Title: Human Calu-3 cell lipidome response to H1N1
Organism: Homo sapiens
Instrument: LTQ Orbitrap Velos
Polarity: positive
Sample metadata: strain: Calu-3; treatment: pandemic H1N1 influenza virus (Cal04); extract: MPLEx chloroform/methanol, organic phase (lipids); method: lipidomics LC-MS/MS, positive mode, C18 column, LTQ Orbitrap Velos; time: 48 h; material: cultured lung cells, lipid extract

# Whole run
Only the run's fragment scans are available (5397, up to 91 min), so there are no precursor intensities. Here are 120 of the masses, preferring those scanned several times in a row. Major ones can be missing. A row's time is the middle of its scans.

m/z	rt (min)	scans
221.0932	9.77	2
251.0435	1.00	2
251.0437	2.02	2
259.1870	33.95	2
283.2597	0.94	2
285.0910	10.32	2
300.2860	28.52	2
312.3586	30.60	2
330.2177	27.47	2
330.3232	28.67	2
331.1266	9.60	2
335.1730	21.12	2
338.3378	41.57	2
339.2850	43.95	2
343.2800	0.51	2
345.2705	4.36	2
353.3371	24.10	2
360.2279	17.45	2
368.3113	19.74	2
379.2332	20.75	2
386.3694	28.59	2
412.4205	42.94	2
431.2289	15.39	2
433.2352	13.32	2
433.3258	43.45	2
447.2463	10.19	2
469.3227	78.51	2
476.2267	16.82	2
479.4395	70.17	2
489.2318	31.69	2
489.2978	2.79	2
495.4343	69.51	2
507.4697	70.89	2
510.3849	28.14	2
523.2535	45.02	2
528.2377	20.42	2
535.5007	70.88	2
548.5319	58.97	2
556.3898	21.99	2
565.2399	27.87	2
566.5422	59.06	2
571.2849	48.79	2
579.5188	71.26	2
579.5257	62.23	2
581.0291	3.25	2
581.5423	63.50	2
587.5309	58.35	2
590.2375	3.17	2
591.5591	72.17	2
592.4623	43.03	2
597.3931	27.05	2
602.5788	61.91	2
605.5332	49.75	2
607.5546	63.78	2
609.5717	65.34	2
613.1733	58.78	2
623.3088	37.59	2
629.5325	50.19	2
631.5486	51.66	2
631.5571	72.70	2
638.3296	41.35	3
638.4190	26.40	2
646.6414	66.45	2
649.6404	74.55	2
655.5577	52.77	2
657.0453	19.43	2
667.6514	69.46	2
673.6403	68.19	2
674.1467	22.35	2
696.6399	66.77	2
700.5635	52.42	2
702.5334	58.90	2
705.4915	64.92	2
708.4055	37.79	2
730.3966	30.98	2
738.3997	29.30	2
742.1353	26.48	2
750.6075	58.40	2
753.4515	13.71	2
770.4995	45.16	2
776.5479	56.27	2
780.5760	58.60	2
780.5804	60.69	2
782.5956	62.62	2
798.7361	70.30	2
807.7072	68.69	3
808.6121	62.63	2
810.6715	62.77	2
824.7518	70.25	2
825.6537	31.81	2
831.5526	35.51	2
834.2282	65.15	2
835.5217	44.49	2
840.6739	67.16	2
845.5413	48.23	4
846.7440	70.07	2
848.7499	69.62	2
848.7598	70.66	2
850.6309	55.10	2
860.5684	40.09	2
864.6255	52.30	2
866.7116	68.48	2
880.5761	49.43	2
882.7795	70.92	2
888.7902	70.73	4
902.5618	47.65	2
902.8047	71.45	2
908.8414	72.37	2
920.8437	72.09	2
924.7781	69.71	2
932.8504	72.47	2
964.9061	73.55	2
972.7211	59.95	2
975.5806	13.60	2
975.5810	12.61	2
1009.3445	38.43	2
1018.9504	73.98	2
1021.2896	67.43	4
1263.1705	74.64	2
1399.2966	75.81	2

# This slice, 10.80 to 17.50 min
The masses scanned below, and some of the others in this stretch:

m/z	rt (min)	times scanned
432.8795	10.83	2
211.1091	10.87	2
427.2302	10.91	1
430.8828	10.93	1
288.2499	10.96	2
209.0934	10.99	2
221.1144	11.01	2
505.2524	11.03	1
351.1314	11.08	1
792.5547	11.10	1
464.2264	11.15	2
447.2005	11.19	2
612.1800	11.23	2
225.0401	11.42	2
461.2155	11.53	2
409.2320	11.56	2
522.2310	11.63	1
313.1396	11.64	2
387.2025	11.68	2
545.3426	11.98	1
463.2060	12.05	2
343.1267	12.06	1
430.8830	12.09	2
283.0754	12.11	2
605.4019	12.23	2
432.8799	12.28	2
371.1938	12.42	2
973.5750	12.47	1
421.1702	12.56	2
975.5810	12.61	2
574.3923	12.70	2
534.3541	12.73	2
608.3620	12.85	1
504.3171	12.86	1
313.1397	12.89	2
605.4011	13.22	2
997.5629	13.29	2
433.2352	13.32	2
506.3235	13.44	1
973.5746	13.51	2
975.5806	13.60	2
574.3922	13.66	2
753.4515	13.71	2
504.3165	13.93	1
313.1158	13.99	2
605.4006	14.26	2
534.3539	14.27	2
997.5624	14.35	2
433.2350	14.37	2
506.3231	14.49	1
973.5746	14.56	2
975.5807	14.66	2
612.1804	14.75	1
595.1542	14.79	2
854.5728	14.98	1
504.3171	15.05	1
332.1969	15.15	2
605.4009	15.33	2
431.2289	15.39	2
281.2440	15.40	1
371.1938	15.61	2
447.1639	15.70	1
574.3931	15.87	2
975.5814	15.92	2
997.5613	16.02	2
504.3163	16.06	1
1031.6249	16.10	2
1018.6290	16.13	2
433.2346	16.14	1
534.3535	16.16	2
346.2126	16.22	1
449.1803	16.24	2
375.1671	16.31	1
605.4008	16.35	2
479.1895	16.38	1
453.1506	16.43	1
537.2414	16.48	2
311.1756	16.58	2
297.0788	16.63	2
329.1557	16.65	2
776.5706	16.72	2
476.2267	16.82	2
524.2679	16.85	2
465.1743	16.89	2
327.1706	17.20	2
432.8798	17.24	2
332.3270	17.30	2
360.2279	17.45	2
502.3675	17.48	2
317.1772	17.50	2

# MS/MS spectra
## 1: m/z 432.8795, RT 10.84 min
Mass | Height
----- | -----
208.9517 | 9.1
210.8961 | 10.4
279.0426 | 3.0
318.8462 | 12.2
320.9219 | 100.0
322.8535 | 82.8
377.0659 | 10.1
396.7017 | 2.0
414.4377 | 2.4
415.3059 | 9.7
Reads as inorganic or metal-containing ion. (p = 0.65)

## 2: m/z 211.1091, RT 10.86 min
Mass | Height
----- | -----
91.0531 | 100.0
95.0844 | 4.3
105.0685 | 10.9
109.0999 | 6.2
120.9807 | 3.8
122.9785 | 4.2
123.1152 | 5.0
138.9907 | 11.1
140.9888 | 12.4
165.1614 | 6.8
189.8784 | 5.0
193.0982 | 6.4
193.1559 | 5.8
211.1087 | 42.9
Tentative composition C8H20O4P+. The call may need more than this one scan.

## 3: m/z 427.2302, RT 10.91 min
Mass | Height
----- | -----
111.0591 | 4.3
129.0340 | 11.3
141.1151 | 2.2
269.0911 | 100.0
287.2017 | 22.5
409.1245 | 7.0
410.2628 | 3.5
Tentative composition C20H36NaO8+. A better scan would help confirm this. Much of the strong signal is not assigned to this ion.

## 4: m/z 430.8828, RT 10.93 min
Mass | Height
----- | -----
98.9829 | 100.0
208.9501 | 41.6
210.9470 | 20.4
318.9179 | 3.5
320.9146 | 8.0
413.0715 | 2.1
Reads as inorganic or metal-containing ion. (p = 0.80)

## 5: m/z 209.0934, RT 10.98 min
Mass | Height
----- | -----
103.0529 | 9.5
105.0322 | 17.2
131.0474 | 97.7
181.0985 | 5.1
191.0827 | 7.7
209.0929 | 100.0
Neutral losses: C6H6 to 131.0474. Formula candidates: C13H14NaO+, score 0.17.

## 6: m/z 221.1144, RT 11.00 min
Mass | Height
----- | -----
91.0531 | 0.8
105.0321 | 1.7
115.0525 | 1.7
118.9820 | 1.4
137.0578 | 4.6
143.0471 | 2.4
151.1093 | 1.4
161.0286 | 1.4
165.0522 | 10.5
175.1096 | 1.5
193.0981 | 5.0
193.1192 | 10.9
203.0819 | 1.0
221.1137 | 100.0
Neutral losses: CO to 193.1192, CH2O2 to 175.1096, C4H8 to 165.0522.

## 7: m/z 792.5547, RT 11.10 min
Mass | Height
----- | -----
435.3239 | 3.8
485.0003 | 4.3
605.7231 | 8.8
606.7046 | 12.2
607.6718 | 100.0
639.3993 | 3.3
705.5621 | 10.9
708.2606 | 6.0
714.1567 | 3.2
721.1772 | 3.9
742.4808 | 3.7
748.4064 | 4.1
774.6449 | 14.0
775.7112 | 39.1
Tentative composition C45H79NO8P+. Much of the strong signal is not assigned to this ion.

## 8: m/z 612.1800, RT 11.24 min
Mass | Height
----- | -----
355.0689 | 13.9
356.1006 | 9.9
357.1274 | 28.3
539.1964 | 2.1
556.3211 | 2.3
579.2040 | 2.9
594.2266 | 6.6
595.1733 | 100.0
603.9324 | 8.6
Reads as siloxane background ion. A better scan would help confirm this. (p = 0.86)

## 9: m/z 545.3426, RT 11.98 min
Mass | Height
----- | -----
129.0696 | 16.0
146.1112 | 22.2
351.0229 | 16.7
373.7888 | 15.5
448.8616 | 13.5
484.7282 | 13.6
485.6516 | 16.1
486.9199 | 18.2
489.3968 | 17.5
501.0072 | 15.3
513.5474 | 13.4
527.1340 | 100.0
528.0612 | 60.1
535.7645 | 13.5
Fragments with one fitting formula: 129.0696 C10H9+.

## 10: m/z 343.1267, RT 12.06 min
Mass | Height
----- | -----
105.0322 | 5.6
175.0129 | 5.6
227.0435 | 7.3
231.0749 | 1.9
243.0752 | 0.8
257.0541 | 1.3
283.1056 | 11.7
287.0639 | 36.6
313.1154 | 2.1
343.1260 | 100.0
Neutral losses: C4H8 to 287.0639, C2H4O2 to 283.1056.

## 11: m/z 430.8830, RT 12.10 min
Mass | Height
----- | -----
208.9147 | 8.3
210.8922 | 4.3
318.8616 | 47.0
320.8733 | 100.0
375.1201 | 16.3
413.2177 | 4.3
Reads as inorganic or metal-containing ion. A better scan would help confirm this. (p = 0.64)

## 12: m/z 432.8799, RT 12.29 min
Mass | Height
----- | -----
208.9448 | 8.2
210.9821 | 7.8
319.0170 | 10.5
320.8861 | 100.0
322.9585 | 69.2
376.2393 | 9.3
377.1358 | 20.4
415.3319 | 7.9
Reads as inorganic or metal-containing ion. (p = 0.80)

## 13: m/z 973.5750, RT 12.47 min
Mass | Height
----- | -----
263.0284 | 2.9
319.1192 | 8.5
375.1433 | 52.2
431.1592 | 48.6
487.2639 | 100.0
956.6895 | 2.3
Tentative composition C54H82N2NaO12+. (p = 0.51)

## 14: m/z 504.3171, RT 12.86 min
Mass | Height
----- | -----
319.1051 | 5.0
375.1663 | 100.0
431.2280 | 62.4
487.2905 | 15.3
Neutral losses: NH3 to 487.2905. Formula candidates: C25H46NO9+, score 0.85. Top candidate: [M+NH4]+ of C25H42O9. Under C25H46NO9+: peaks explained: 487.2905 C25H43O9+, 431.2280 C21H35O9+, 375.1663 C17H27O9+.

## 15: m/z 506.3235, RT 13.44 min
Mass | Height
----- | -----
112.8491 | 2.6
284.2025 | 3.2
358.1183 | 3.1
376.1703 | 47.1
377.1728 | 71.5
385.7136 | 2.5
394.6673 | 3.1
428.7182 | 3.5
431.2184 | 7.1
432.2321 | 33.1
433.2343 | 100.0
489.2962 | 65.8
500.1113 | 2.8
Neutral losses: NH3 to 489.2962. Formula candidates: C25H49NO7P+, score 0.54; C27H44N3O6+, score 0.39. Under C25H49NO7P+: peaks explained: 489.2962 C25H46O7P+, 433.2343 C21H38O7P+, 377.1728 C17H30O7P+.

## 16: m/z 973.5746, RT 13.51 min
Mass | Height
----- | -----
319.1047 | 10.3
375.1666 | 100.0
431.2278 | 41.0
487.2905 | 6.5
Tentative composition C54H82N2NaO12+. A better scan would help confirm this. (p = 0.74).
Annotated peaks:
  319.1047 = C17H16N2NaO3+
  431.2278 = C21H35O9+

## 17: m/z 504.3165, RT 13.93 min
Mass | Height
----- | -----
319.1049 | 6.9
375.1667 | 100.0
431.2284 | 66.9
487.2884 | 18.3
Level 4: C25H42O9 | [M+NH4]+.
Annotated peaks:
  375.1667 = C17H27O9+
  431.2284 = C21H35O9+ loss of C4H11N
  487.2884 = C25H43O9+ loss of NH3

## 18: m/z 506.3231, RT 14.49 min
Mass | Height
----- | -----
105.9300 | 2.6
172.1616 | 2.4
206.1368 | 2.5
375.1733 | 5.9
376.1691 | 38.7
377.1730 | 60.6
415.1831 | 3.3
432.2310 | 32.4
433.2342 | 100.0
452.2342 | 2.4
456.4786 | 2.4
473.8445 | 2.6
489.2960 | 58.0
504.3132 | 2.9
Neutral losses: NH3 to 489.2960. Formula candidates: C25H49NO7P+, score 0.72. Under C25H49NO7P+: fragments: 489.2960 C25H46O7P+, 433.2342 C21H38O7P+, 377.1730 C17H30O7P+.

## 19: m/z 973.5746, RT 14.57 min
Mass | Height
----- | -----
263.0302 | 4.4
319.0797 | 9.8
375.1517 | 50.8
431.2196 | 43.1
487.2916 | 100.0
Tentative composition C54H82N2NaO12+. (p = 0.75)

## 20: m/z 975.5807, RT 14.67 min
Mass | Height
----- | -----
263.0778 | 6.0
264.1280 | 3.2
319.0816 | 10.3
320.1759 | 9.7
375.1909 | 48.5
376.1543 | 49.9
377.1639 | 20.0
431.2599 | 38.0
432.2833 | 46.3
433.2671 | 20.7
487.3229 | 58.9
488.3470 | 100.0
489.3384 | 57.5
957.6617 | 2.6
Tentative composition C54H82N2NaO12+. What was isolated is the M+2 isotope of that ion. (p = 0.53)

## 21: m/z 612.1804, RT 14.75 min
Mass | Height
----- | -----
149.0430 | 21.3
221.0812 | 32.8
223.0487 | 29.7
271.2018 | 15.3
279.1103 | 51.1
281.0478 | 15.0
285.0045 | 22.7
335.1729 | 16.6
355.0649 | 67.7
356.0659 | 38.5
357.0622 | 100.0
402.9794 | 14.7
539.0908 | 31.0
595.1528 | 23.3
Neutral losses: NH3 to 595.1528. Formula candidates: C29H30N3O12+, score 0.19.

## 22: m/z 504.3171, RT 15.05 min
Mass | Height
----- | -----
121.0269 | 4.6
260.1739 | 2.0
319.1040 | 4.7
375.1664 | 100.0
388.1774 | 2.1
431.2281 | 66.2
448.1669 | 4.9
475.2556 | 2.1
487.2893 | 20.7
Neutral losses: NH3 to 487.2893. Formula candidates: C25H46NO9+, score 0.81. Top candidate: [M+NH4]+ of C25H42O9. Under C25H46NO9+: fragments: 487.2893 C25H43O9+, 431.2281 C21H35O9+, 375.1664 C17H27O9+, 319.1040 C13H19O9+.

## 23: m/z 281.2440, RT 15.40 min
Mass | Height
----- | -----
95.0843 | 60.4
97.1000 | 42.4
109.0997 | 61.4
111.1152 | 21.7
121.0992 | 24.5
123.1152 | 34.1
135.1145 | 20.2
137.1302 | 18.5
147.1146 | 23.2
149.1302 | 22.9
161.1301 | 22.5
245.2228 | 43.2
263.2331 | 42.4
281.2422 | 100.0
Neutral losses: H2O to 263.2331, 2 H2O to 245.2228.

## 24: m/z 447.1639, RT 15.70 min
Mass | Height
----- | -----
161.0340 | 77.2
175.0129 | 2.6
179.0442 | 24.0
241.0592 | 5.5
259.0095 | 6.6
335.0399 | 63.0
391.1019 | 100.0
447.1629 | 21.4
Neutral losses: C4H8 to 391.1019. Formula candidates: C22H24N4NaO5+, score 0.13.

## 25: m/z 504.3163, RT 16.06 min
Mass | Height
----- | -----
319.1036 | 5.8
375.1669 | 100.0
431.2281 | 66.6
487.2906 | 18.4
Neutral losses: NH3 to 487.2906. Formula candidates: C25H46NO9+, score 0.85. Top candidate: [M+NH4]+ of C25H42O9. Under C25H46NO9+: fragment formulas: 487.2906 C25H43O9+, 431.2281 C21H35O9+, 375.1669 C17H27O9+, 319.1036 C13H19O9+.

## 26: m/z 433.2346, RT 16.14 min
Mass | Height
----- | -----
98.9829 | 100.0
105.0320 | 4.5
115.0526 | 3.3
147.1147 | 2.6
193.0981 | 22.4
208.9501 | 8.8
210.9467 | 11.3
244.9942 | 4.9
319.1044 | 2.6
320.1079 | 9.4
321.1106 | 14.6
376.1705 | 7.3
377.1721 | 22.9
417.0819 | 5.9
Neutral losses: C4H8 to 377.1721. Formula candidates: C24H34KN4O+, score 0.57. Top candidate: [M+K]+ of C24H34N4O. Under C24H34KN4O+: assigned product ions: 377.1721 C20H26KN4O+, 321.1106 C16H18KN4O+, 193.0981 C10H18KO+.

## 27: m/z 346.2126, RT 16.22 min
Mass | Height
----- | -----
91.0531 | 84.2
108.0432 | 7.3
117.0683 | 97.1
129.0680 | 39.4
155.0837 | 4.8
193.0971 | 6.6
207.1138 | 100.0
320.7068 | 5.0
Tentative composition C19H28N3O3+.

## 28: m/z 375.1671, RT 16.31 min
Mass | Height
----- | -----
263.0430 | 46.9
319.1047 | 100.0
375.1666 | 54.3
Neutral losses: C4H8 to 319.1047. Formula candidates: C16H28N2O6P+, score 0.22.

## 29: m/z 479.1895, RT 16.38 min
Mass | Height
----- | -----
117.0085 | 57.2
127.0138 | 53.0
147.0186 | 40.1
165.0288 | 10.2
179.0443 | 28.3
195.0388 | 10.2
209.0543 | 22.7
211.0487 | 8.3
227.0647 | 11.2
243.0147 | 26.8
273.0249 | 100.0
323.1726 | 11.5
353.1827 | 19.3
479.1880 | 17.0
Reads as calcium adduct ion (CaC18H35N2O10+). (p = 0.51)

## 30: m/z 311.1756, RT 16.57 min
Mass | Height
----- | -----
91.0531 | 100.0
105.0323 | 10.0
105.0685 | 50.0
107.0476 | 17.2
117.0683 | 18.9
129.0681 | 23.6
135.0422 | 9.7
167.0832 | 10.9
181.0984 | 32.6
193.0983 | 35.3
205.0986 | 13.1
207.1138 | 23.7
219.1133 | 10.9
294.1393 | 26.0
Tentative composition C19H23N2O2+. A better scan would help confirm this.

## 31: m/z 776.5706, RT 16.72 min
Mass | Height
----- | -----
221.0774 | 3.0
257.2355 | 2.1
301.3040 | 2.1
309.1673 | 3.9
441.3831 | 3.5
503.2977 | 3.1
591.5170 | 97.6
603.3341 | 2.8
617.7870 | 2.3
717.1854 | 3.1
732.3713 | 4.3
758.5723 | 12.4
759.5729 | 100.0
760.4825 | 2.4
Tentative composition C38H82NO14+. A better scan would help confirm this.

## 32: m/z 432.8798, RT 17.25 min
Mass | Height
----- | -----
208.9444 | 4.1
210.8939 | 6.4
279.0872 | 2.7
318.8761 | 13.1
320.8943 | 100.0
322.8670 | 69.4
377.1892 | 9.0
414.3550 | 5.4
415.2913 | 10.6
Reads as inorganic or metal-containing ion. A better scan would help confirm this. (p = 0.78)

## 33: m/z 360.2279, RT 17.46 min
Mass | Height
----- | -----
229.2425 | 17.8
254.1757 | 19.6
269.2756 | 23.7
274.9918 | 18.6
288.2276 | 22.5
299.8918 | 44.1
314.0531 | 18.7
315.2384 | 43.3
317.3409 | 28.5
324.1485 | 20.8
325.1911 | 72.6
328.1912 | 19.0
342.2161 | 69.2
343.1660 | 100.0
Neutral losses: H2O to 342.2161, H2O + NH3 to 325.1911.

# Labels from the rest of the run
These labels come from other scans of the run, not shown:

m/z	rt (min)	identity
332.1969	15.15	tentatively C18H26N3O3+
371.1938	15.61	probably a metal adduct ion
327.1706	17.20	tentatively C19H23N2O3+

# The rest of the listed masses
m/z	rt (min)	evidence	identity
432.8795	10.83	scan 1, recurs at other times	probably an inorganic or metal-containing ion (perhaps background, or a peak's tail)
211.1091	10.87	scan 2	tentatively C8H20O4P+
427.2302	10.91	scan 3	tentatively C20H36NaO8+ (the spectrum may be mixed)
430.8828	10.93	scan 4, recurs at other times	probably an inorganic or metal-containing ion (perhaps background, or a peak's tail)
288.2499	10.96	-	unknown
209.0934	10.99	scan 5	unknown
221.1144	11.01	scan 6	unknown
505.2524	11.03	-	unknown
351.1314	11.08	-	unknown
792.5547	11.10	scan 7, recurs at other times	tentatively C45H79NO8P+ (the spectrum may be mixed) (perhaps background, or a peak's tail)
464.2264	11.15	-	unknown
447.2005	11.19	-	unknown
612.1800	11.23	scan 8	probably a siloxane background ion
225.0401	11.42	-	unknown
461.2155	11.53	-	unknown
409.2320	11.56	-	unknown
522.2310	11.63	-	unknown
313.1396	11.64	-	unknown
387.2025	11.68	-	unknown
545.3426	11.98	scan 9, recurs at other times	unknown (perhaps background, or a peak's tail)
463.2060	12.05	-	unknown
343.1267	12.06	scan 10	unknown
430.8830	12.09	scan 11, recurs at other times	probably an inorganic or metal-containing ion (perhaps background, or a peak's tail)
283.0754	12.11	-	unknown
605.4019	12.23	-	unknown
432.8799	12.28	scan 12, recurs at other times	probably an inorganic or metal-containing ion (perhaps background, or a peak's tail)
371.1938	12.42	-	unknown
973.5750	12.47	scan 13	tentatively C54H82N2NaO12+
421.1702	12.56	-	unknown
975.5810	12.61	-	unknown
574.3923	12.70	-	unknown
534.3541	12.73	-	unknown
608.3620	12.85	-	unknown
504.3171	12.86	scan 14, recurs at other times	unknown (perhaps background, or a peak's tail)
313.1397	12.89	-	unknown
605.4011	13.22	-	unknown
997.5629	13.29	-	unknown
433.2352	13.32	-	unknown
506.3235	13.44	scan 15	unknown
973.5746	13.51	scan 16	tentatively C54H82N2NaO12+
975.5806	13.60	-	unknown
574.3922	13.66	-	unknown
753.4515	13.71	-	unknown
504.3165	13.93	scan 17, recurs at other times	probably C25H42O9 [M+NH4]+ (perhaps background, or a peak's tail)
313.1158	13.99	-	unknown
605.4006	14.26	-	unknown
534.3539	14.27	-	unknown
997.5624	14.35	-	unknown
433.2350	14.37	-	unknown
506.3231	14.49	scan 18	unknown
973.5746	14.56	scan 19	tentatively C54H82N2NaO12+
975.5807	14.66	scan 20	perhaps an isotope peak of C54H82N2NaO12+
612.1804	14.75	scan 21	unknown
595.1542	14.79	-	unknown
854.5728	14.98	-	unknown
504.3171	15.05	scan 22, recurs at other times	unknown (perhaps background, or a peak's tail)
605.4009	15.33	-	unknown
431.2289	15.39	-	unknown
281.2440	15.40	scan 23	unknown
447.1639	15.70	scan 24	unknown
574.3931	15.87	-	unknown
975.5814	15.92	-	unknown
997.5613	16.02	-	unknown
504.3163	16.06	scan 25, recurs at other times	unknown (perhaps background, or a peak's tail)
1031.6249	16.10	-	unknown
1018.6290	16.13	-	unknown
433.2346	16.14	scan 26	unknown
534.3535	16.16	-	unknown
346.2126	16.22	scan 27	tentatively C19H28N3O3+
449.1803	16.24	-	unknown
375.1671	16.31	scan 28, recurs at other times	unknown (perhaps background, or a peak's tail)
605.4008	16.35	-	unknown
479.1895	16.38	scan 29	probably a calcium adduct ion
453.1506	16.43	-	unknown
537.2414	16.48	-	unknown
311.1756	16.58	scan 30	tentatively C19H23N2O2+
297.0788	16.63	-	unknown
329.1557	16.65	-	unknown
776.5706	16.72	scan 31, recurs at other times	tentatively C38H82NO14+ (perhaps background, or a peak's tail)
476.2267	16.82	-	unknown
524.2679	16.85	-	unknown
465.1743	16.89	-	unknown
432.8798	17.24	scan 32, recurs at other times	probably an inorganic or metal-containing ion (perhaps background, or a peak's tail)
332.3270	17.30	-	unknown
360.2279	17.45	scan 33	unknown
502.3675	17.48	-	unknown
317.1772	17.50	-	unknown